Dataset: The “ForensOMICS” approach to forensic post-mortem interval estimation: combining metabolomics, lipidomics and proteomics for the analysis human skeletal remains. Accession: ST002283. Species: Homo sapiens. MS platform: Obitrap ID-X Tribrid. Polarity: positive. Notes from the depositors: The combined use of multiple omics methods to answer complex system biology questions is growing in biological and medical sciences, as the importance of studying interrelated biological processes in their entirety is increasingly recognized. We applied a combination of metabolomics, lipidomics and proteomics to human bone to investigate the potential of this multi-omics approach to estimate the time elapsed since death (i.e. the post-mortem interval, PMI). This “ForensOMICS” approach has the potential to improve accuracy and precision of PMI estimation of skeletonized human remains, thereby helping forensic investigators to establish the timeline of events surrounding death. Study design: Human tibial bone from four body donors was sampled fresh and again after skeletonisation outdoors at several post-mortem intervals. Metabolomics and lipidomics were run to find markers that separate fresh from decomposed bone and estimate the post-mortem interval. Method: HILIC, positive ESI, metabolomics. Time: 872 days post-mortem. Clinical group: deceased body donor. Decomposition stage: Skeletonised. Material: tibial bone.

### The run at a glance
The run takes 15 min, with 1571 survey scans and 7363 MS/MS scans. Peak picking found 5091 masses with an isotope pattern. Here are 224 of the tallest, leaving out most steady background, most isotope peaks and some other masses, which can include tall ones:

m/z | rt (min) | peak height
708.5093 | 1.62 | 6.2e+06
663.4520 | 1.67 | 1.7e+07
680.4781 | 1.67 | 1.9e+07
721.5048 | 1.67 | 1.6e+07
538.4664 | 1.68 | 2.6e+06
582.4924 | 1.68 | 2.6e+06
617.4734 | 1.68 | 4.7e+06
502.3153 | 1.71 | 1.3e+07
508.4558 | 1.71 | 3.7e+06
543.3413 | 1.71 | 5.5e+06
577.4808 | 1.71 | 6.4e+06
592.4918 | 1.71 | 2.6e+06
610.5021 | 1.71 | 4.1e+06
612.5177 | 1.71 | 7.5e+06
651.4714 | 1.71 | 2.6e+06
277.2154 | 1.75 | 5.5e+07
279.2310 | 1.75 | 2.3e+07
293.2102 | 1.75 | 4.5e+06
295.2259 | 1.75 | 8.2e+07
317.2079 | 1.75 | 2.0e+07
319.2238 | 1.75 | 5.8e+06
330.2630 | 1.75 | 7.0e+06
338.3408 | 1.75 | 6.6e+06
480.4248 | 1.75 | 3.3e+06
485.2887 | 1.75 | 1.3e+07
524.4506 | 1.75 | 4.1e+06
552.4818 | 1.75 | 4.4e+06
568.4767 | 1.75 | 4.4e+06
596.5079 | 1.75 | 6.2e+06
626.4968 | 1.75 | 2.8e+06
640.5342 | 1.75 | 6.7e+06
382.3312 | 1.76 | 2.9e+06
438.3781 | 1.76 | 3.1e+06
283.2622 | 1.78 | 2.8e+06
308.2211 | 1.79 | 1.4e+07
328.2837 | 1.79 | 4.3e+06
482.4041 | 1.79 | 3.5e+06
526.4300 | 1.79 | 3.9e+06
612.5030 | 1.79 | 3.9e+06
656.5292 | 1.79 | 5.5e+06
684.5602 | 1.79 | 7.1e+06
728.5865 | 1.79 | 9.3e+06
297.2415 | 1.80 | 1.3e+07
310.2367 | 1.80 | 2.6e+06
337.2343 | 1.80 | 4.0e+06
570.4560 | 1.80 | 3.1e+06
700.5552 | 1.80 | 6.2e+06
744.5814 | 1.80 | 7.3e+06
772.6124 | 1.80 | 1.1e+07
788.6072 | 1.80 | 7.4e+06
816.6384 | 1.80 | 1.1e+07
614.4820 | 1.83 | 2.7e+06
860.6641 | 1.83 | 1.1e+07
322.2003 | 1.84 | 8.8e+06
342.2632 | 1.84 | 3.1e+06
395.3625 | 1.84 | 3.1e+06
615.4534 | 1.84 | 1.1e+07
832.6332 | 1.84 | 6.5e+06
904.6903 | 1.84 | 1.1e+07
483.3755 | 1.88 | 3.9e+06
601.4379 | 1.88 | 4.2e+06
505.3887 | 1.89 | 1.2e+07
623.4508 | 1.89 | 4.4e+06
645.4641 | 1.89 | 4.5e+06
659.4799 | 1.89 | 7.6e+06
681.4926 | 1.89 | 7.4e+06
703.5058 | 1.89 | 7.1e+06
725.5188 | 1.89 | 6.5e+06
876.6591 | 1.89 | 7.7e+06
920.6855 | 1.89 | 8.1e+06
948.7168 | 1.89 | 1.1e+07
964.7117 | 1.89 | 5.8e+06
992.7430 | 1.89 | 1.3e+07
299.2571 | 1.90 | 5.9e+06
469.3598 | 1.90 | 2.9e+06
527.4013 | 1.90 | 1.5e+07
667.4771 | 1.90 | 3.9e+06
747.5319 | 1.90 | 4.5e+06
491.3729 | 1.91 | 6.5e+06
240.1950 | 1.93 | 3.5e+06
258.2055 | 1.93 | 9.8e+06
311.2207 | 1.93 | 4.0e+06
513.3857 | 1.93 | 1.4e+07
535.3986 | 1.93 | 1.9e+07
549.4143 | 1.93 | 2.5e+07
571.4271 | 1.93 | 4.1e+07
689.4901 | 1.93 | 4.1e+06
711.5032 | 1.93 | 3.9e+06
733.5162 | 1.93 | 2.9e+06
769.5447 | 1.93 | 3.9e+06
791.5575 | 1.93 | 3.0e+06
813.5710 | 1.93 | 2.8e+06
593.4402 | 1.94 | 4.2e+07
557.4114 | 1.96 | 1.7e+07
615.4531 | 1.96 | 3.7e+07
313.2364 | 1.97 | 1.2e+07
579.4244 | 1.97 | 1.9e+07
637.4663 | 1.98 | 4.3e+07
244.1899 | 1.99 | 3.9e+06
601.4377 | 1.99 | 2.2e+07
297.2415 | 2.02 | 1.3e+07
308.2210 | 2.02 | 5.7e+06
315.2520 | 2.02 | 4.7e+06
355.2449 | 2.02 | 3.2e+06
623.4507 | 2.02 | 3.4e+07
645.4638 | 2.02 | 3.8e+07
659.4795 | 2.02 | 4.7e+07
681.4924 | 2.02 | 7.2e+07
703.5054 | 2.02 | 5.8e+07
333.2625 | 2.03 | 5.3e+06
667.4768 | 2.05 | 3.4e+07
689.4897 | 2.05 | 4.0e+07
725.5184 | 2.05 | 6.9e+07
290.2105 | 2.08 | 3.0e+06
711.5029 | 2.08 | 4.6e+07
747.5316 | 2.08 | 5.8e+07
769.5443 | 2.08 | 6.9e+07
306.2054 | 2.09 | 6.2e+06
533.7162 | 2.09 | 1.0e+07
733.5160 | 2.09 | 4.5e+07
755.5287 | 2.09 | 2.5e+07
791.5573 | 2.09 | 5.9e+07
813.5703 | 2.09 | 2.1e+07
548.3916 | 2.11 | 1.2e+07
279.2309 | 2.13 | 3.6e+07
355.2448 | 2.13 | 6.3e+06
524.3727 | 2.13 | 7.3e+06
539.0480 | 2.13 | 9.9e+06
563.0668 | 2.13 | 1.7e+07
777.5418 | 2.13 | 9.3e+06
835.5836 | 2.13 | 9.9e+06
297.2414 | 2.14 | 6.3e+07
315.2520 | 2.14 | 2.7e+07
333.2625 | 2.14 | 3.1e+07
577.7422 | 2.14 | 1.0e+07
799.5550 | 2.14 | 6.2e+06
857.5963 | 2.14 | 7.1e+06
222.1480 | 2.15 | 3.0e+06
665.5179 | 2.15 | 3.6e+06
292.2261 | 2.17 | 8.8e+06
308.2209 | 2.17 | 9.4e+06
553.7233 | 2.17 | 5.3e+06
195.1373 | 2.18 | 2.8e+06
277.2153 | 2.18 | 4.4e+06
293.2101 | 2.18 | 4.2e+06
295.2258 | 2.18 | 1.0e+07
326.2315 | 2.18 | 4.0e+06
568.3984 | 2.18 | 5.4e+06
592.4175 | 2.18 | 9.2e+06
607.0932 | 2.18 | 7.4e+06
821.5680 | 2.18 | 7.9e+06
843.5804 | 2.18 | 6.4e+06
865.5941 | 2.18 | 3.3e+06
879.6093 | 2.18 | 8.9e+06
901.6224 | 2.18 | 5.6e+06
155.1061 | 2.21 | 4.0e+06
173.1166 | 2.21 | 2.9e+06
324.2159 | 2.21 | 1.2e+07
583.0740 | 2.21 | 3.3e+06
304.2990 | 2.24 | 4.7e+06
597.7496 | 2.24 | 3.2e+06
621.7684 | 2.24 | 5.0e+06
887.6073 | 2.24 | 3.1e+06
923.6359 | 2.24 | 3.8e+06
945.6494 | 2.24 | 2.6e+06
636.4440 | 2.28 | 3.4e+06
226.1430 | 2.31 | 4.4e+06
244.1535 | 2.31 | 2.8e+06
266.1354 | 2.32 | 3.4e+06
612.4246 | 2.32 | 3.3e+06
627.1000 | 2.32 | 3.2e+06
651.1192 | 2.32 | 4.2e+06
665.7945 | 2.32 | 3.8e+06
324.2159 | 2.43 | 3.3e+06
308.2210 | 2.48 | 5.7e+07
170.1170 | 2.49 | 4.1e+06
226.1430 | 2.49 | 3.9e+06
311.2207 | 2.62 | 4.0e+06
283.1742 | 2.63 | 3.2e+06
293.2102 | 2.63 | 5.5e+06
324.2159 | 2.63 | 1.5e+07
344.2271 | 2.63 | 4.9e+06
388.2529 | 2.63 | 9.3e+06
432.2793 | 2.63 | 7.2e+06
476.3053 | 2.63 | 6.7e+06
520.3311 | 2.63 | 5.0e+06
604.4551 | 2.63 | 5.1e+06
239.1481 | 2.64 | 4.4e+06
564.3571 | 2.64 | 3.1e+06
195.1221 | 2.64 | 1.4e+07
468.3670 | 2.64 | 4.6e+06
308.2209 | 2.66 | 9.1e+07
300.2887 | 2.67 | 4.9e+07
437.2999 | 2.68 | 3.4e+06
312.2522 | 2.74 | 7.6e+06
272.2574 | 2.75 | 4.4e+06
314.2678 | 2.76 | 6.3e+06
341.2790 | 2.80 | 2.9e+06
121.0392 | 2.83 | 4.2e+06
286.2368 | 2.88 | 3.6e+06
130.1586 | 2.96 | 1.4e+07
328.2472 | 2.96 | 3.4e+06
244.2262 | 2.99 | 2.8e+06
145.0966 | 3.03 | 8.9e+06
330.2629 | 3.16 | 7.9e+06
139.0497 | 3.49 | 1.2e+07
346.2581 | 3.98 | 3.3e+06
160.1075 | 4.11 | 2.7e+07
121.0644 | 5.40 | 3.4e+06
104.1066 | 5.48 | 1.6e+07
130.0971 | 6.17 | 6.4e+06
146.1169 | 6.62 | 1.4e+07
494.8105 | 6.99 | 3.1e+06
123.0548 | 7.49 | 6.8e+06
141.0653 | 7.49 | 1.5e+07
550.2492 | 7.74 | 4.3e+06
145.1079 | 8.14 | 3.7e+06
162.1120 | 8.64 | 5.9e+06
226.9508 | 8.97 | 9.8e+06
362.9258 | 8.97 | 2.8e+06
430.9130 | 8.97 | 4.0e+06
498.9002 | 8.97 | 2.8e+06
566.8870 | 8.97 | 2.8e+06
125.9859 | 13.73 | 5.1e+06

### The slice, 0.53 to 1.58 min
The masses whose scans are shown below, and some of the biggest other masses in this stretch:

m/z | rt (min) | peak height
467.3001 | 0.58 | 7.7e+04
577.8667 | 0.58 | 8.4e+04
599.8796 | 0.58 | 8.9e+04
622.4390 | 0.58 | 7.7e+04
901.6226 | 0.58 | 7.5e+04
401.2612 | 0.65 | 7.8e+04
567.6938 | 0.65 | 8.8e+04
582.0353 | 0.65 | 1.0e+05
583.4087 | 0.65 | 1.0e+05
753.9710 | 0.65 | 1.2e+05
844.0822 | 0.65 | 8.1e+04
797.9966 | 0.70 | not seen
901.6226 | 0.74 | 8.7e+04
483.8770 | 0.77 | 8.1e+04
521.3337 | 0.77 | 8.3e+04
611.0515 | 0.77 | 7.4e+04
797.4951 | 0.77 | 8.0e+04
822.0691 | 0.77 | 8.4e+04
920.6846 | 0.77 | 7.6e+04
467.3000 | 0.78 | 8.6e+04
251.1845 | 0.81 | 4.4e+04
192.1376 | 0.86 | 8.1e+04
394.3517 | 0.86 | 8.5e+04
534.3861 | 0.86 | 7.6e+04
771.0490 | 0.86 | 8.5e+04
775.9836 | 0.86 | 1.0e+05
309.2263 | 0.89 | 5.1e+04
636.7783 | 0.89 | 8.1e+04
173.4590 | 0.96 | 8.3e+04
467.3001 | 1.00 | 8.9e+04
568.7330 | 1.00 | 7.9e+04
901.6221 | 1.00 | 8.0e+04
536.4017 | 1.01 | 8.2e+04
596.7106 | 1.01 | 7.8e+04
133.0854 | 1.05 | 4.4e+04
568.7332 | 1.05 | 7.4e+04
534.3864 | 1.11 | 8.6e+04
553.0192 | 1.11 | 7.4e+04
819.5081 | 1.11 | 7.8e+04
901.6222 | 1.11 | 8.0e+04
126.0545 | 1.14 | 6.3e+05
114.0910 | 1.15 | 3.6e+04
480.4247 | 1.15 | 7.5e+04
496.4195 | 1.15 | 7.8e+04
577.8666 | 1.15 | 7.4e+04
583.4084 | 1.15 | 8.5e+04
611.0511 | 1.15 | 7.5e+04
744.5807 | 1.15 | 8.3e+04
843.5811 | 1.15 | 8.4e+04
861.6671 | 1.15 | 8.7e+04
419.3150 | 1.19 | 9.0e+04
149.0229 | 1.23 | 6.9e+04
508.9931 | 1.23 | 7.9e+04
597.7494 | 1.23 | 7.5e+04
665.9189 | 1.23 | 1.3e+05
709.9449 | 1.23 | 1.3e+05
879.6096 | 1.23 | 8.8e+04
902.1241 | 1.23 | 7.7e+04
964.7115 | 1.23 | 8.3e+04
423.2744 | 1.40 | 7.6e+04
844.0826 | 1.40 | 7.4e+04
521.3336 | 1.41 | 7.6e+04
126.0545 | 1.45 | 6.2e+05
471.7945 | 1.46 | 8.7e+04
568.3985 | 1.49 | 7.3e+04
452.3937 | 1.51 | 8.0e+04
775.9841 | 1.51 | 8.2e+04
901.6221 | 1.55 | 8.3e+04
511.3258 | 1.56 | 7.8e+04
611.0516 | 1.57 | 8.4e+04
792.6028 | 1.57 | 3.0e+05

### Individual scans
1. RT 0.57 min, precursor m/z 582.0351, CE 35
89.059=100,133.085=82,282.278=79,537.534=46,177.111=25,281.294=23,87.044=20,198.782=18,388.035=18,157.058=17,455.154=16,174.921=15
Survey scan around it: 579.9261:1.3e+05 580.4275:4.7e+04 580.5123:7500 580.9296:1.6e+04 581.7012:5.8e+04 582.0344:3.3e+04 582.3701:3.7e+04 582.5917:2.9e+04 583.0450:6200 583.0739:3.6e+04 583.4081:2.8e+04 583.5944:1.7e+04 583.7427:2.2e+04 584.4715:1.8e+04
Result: Unassigned. The spectrum may be mixed.

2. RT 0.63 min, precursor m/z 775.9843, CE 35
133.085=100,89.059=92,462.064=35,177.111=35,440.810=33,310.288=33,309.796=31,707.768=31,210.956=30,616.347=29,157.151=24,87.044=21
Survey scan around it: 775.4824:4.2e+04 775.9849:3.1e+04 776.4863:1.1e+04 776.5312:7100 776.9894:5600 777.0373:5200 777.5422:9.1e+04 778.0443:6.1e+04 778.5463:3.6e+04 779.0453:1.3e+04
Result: Not annotated. The spectrum may be mixed.

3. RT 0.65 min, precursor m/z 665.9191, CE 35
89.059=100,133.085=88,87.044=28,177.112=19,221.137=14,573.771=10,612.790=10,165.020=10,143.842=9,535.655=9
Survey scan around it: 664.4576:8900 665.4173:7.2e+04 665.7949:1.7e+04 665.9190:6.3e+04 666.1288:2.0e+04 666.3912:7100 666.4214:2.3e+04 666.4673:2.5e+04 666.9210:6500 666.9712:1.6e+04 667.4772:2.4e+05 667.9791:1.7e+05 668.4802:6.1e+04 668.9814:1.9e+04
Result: No confident match or formula. The spectrum may be mixed.

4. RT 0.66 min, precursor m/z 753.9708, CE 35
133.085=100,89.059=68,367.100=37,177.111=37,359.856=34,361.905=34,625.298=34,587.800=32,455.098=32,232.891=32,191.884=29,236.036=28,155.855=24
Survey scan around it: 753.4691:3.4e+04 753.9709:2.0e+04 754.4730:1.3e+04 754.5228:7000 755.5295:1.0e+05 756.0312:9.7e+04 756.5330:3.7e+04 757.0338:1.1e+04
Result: Not annotated. The spectrum may be mixed.

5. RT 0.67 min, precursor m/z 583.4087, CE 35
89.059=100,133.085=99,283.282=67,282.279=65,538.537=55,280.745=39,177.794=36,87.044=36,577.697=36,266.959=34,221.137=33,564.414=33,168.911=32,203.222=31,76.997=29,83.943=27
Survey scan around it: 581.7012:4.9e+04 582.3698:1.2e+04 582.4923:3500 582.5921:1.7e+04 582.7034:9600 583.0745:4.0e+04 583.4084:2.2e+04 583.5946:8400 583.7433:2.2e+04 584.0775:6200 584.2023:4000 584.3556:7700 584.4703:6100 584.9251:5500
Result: Ion formula probably C35H55N2O5+. Much of the strong signal is not assigned to this ion. The spectrum may be mixed.

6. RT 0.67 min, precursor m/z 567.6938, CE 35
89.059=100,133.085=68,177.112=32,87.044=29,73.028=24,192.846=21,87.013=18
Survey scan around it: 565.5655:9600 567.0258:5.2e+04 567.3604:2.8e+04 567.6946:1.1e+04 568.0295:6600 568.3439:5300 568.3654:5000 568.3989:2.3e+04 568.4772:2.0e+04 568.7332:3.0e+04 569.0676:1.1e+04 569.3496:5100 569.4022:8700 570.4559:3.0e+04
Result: Unknown. The spectrum may be mixed.

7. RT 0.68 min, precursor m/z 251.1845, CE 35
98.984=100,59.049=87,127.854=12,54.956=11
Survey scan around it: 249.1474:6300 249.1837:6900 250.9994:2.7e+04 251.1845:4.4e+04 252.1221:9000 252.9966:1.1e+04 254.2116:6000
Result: Ion formula probably C12H27O5+. This scan alone may not settle the call. Much of the strong signal is not assigned to this ion.

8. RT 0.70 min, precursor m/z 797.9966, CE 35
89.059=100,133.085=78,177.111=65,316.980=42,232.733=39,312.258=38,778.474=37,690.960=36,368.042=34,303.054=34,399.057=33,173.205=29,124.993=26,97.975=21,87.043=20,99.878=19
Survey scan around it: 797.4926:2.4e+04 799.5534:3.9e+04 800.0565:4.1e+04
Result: No confident match or formula.

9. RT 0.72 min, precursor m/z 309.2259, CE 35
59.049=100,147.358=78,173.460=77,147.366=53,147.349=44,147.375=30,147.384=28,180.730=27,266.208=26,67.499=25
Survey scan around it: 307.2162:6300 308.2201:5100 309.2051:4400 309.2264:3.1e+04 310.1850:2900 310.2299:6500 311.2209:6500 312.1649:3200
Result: Composition C15H33O6+; not identified further. This scan alone may not settle the call. Much of the strong signal is not assigned to this ion.

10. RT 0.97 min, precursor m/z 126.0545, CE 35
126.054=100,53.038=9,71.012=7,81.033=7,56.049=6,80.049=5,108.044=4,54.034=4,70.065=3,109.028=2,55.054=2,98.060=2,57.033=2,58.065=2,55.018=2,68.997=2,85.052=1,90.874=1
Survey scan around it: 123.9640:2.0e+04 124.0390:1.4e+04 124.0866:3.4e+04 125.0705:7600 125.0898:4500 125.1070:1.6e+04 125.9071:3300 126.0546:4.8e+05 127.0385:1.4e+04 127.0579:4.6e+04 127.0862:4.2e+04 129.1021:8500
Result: Composition C6H8NO2+; not identified further.
Assigned peaks:
- 53.038 C4H5+
- 54.034 C3H4N+
- 55.018 C3H3O+
- 55.054 C4H7+
- 56.049 C3H6N+
- 57.033 C3H5O+
- 68.997 C3HO2+
- 70.065 C4H8N+
- 71.012 C3H3O2+
- 80.049 C5H6N+
- 81.033 C5H5O+
- 98.060 C5H8NO+
- 108.044 C6H6NO+
- 109.028 C6H5O2+
- 126.054 precursor

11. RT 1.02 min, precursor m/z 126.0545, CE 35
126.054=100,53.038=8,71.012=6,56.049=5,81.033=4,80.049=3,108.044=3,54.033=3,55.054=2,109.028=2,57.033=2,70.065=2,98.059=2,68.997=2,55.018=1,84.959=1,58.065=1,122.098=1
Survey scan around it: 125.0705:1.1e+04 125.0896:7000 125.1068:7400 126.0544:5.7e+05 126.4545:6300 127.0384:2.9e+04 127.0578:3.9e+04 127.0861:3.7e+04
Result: Composition C6H8NO2+; not identified further.
Assigned peaks:
- 53.038 C4H5+
- 54.033 C3H4N+
- 55.018 C3H3O+
- 55.054 C4H7+
- 56.049 C3H6N+
- 57.033 C3H5O+
- 68.997 C3HO2+
- 70.065 C4H8N+
- 71.012 C3H3O2+
- 80.049 C5H6N+
- 81.033 C5H5O+
- 98.059 C5H8NO+
- 108.044 C6H6NO+
- 109.028 C6H5O2+
- 126.054 precursor

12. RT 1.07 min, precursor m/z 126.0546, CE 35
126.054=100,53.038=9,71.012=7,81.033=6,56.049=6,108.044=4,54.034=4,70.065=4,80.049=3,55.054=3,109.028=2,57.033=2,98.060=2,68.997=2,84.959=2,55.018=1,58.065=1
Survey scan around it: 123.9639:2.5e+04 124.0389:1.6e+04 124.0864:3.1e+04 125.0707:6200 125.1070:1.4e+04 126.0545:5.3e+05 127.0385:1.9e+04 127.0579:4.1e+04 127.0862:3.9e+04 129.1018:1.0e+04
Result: Composition C6H8NO2+; not identified further.
Assigned peaks:
- 53.038 C4H5+
- 54.034 C3H4N+
- 55.018 C3H3O+
- 55.054 C4H7+
- 56.049 C3H6N+
- 57.033 C3H5O+
- 68.997 C3HO2+
- 70.065 C4H8N+
- 71.012 C3H3O2+
- 80.049 C5H6N+
- 81.033 C5H5O+
- 98.060 C5H8NO+
- 108.044 C6H6NO+
- 109.028 C6H5O2+
- 126.054 precursor

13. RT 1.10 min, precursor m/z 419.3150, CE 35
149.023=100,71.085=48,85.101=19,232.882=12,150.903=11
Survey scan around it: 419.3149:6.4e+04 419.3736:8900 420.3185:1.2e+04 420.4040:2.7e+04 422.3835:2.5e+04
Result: Composition C26H43O4+; not identified further. Likely class: Benzene and substituted derivatives.
Assigned peaks:
- 71.085 C5H11+
- 85.101 C6H13+
- 149.023 C8H5O3+

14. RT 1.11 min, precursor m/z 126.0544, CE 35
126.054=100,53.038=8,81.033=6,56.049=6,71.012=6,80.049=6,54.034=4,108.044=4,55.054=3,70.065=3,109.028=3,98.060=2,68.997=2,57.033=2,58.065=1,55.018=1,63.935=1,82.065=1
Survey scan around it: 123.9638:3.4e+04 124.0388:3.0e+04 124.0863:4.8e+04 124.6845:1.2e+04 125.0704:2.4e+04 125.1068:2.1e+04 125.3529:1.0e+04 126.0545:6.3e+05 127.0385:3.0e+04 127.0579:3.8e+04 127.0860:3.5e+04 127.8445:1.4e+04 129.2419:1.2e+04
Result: Composition C6H8NO2+; not identified further.
Assigned peaks:
- 53.038 C4H5+
- 54.034 C3H4N+
- 55.018 C3H3O+
- 55.054 C4H7+
- 56.049 C3H6N+
- 57.033 C3H5O+
- 68.997 C3HO2+
- 70.065 C4H8N+
- 71.012 C3H3O2+
- 80.049 C5H6N+
- 81.033 C5H5O+
- 82.065 C5H8N+
- 98.060 C5H8NO+
- 108.044 C6H6NO+
- 109.028 C6H5O2+
- 126.054 precursor

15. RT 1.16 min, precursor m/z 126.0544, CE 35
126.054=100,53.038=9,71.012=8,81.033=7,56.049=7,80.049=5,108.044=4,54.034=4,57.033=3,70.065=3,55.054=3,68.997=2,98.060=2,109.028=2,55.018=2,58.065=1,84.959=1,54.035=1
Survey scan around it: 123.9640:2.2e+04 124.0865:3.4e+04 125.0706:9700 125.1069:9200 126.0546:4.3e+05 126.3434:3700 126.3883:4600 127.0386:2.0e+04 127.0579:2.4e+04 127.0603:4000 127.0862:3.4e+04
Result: Composition C6H8NO2+; not identified further.
Assigned peaks:
- 53.038 C4H5+
- 54.034 C3H4N+
- 55.018 C3H3O+
- 55.054 C4H7+
- 56.049 C3H6N+
- 57.033 C3H5O+
- 68.997 C3HO2+
- 70.065 C4H8N+
- 71.012 C3H3O2+
- 80.049 C5H6N+
- 81.033 C5H5O+
- 98.060 C5H8NO+
- 108.044 C6H6NO+
- 109.028 C6H5O2+
- 126.054 precursor

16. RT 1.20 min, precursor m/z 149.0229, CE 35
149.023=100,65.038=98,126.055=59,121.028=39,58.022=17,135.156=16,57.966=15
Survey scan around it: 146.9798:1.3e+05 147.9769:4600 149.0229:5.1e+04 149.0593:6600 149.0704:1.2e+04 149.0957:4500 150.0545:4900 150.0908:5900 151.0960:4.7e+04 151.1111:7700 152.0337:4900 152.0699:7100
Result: Composition C8H5O3+; not identified further.
Assigned peaks:
- 65.038 C5H5+
- 121.028 C7H5O2+
- 149.023 precursor

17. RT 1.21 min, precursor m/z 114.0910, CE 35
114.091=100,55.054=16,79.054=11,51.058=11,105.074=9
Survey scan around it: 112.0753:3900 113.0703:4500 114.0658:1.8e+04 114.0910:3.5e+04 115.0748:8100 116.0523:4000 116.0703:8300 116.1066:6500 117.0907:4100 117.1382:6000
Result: Composition C6H12NO+; not identified further.
Assigned peaks:
- 55.054 C4H7+
- 79.054 C6H7+
- 114.091 precursor

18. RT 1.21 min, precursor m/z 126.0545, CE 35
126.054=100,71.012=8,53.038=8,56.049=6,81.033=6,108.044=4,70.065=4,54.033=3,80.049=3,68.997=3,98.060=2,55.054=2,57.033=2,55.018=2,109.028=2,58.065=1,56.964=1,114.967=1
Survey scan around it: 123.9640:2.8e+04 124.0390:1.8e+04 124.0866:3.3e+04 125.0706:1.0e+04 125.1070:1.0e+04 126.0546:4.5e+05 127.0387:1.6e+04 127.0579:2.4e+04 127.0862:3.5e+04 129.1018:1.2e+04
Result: Composition C6H8NO2+; not identified further.
Assigned peaks:
- 53.038 C4H5+
- 54.033 C3H4N+
- 55.018 C3H3O+
- 55.054 C4H7+
- 56.049 C3H6N+
- 57.033 C3H5O+
- 68.997 C3HO2+
- 70.065 C4H8N+
- 71.012 C3H3O2+
- 80.049 C5H6N+
- 81.033 C5H5O+
- 98.060 C5H8NO+
- 108.044 C6H6NO+
- 109.028 C6H5O2+
- 126.054 precursor

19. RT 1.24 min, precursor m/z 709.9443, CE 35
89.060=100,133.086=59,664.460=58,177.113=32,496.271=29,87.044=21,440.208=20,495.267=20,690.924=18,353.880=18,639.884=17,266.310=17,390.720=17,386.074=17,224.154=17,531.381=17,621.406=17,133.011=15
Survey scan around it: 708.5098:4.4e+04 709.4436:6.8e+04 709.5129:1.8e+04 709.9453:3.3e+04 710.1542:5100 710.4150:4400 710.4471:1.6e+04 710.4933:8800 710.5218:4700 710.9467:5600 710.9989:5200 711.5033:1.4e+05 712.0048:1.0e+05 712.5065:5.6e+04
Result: Unknown. The spectrum may be mixed.

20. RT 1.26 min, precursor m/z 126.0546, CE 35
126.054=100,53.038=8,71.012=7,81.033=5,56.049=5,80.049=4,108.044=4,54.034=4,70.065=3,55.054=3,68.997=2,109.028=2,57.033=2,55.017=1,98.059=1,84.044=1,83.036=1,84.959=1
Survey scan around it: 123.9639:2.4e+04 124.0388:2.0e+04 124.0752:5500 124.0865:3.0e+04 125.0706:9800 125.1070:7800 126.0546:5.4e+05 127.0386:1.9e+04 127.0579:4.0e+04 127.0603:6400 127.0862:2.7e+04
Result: Composition C6H8NO2+; not identified further.
Assigned peaks:
- 53.038 C4H5+
- 54.034 C3H4N+
- 55.017 C3H3O+
- 55.054 C4H7+
- 56.049 C3H6N+
- 57.033 C3H5O+
- 68.997 C3HO2+
- 70.065 C4H8N+
- 71.012 C3H3O2+
- 80.049 C5H6N+
- 81.033 C5H5O+
- 84.044 C4H6NO+
- 98.059 C5H8NO+
- 108.044 C6H6NO+
- 109.028 C6H5O2+
- 126.054 precursor

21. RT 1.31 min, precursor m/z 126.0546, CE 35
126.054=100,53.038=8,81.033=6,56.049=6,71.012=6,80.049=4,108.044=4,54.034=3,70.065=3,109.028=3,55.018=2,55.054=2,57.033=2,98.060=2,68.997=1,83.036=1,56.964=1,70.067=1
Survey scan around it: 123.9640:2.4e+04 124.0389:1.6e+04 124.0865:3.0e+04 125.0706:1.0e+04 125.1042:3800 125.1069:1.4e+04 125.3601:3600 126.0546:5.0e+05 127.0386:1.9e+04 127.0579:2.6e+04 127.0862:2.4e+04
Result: Composition C6H8NO2+; not identified further.
Assigned peaks:
- 53.038 C4H5+
- 54.034 C3H4N+
- 55.018 C3H3O+
- 55.054 C4H7+
- 56.049 C3H6N+
- 57.033 C3H5O+
- 68.997 C3HO2+
- 70.065 C4H8N+
- 71.012 C3H3O2+
- 80.049 C5H6N+
- 81.033 C5H5O+
- 98.060 C5H8NO+
- 108.044 C6H6NO+
- 109.028 C6H5O2+
- 126.054 precursor

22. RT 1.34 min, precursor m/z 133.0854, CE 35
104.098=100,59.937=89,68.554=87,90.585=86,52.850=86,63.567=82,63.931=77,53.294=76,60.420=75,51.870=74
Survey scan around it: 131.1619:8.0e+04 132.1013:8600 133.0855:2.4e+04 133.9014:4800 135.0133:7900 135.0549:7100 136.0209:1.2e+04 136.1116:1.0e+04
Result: C6H13O3+; most likely C6H12O3 as [M+H]+. No structure assigned. Much of the strong signal is not assigned to this ion.

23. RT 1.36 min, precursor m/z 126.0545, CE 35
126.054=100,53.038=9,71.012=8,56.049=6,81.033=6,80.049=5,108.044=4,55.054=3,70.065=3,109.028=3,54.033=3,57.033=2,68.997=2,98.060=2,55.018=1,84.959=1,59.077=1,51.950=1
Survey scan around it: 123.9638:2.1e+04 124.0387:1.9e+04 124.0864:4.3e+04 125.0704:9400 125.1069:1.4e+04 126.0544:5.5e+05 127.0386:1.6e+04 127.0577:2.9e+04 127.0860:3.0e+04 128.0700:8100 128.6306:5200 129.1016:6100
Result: Composition C6H8NO2+; not identified further.
Assigned peaks:
- 53.038 C4H5+
- 54.033 C3H4N+
- 55.018 C3H3O+
- 55.054 C4H7+
- 56.049 C3H6N+
- 57.033 C3H5O+
- 68.997 C3HO2+
- 70.065 C4H8N+
- 71.012 C3H3O2+
- 80.049 C5H6N+
- 81.033 C5H5O+
- 98.060 C5H8NO+
- 108.044 C6H6NO+
- 109.028 C6H5O2+
- 126.054 precursor

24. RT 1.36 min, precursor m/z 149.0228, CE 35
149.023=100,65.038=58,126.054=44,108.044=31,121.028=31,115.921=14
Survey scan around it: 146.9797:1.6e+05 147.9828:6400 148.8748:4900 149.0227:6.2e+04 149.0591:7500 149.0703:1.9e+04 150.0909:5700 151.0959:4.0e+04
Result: Composition C8H5O3+; not identified further.
Assigned peaks:
- 65.038 C5H5+
- 121.028 C7H5O2+
- 149.023 precursor

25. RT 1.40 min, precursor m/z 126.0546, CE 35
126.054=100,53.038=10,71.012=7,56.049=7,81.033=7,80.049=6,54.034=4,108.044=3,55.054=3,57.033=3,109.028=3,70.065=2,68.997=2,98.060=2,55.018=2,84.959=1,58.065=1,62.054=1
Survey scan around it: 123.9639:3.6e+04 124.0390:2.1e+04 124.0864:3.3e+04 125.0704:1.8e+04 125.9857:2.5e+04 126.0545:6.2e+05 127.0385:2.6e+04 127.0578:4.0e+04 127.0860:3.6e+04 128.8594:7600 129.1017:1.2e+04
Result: Composition C6H8NO2+; not identified further.
Assigned peaks:
- 53.038 C4H5+
- 54.034 C3H4N+
- 55.018 C3H3O+
- 55.054 C4H7+
- 56.049 C3H6N+
- 57.033 C3H5O+
- 68.997 C3HO2+
- 70.065 C4H8N+
- 71.012 C3H3O2+
- 80.049 C5H6N+
- 81.033 C5H5O+
- 98.060 C5H8NO+
- 108.044 C6H6NO+
- 109.028 C6H5O2+
- 126.054 precursor

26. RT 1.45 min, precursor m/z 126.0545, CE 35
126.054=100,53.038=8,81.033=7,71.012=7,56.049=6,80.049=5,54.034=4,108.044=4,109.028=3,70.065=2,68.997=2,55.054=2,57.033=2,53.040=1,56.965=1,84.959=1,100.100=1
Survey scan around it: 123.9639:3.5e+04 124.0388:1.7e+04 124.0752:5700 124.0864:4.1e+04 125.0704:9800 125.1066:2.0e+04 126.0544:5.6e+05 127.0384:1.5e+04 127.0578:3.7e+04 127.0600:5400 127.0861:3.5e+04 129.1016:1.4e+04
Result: Composition C6H8NO2+; not identified further.
Assigned peaks:
- 53.038 C4H5+
- 54.034 C3H4N+
- 55.054 C4H7+
- 56.049 C3H6N+
- 57.033 C3H5O+
- 68.997 C3HO2+
- 70.065 C4H8N+
- 71.012 C3H3O2+
- 80.049 C5H6N+
- 81.033 C5H5O+
- 108.044 C6H6NO+
- 109.028 C6H5O2+
- 126.054 precursor

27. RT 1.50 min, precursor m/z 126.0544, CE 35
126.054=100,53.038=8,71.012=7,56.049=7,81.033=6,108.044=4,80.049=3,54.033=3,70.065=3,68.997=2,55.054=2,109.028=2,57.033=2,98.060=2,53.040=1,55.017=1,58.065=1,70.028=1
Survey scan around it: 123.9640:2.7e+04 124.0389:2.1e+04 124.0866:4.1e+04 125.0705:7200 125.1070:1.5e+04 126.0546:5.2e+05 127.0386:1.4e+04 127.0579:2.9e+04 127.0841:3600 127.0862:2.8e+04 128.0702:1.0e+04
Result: Composition C6H8NO2+; not identified further.
Assigned peaks:
- 53.038 C4H5+
- 54.033 C3H4N+
- 55.017 C3H3O+
- 55.054 C4H7+
- 56.049 C3H6N+
- 57.033 C3H5O+
- 68.997 C3HO2+
- 70.028 C3H4NO+
- 70.065 C4H8N+
- 71.012 C3H3O2+
- 80.049 C5H6N+
- 81.033 C5H5O+
- 98.060 C5H8NO+
- 108.044 C6H6NO+
- 109.028 C6H5O2+
- 126.054 precursor

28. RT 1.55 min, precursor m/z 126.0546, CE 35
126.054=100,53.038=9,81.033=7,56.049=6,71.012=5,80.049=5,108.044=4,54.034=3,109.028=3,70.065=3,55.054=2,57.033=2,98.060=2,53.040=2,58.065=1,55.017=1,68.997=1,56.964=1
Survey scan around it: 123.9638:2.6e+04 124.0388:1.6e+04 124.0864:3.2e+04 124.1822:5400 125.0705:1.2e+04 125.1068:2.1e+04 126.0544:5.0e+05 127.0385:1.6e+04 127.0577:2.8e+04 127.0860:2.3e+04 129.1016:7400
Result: Composition C6H8NO2+; not identified further.
Assigned peaks:
- 53.038 C4H5+
- 54.034 C3H4N+
- 55.017 C3H3O+
- 55.054 C4H7+
- 56.049 C3H6N+
- 57.033 C3H5O+
- 68.997 C3HO2+
- 70.065 C4H8N+
- 71.012 C3H3O2+
- 80.049 C5H6N+
- 81.033 C5H5O+
- 98.060 C5H8NO+
- 108.044 C6H6NO+
- 109.028 C6H5O2+
- 126.054 precursor

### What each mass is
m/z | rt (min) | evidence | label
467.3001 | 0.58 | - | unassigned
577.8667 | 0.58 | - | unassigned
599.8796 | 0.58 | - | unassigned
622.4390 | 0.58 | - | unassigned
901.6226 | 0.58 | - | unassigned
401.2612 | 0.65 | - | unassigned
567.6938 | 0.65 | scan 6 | unassigned
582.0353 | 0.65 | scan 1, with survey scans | probably an isotope peak of 581.7009
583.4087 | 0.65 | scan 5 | tentatively C35H55N2O5+ (the spectrum may be mixed)
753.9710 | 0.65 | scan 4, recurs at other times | unassigned (perhaps background, or a peak's tail)
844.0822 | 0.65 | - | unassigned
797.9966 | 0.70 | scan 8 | unassigned
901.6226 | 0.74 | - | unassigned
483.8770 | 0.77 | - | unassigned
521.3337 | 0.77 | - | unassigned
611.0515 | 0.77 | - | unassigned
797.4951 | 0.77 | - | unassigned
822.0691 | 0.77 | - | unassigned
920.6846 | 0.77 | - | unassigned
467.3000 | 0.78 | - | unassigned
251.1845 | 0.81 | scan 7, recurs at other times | tentatively C12H27O5+ (the spectrum may be mixed) (perhaps background, or a peak's tail)
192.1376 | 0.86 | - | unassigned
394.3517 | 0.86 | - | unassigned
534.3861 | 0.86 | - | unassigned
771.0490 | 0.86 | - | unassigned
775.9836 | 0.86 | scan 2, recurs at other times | unassigned (perhaps background, or a peak's tail)
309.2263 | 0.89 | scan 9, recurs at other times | probably C15H33O6+ (the spectrum may be mixed) (perhaps background, or a peak's tail)
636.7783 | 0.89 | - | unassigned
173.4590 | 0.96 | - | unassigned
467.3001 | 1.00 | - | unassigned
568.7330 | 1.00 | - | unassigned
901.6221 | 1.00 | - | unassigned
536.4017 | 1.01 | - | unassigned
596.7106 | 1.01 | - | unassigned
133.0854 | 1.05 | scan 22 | probably C6H12O3 [M+H]+ (the spectrum may be mixed)
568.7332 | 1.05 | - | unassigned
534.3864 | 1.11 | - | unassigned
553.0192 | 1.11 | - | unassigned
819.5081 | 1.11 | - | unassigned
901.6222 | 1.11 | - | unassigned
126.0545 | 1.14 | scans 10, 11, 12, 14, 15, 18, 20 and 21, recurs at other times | C6H8NO2+ (perhaps background, or a peak's tail)
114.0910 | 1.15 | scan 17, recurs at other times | C6H12NO+ (perhaps background, or a peak's tail)
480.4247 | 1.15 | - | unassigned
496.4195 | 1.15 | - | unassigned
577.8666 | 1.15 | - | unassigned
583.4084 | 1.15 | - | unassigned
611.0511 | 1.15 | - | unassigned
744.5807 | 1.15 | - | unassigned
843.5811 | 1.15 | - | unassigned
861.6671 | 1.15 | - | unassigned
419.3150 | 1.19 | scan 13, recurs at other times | C26H43O4+ (perhaps background, or a peak's tail)
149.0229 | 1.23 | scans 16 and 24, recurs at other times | C8H5O3+ (perhaps background, or a peak's tail)
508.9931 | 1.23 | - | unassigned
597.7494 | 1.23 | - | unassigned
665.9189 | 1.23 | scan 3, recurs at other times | unassigned (perhaps background, or a peak's tail)
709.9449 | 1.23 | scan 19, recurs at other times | unassigned (perhaps background, or a peak's tail)
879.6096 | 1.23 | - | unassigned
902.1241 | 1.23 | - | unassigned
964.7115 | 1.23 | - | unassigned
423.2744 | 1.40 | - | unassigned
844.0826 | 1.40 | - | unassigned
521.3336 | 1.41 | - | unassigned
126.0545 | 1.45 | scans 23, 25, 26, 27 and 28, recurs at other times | C6H8NO2+ (perhaps background, or a peak's tail)
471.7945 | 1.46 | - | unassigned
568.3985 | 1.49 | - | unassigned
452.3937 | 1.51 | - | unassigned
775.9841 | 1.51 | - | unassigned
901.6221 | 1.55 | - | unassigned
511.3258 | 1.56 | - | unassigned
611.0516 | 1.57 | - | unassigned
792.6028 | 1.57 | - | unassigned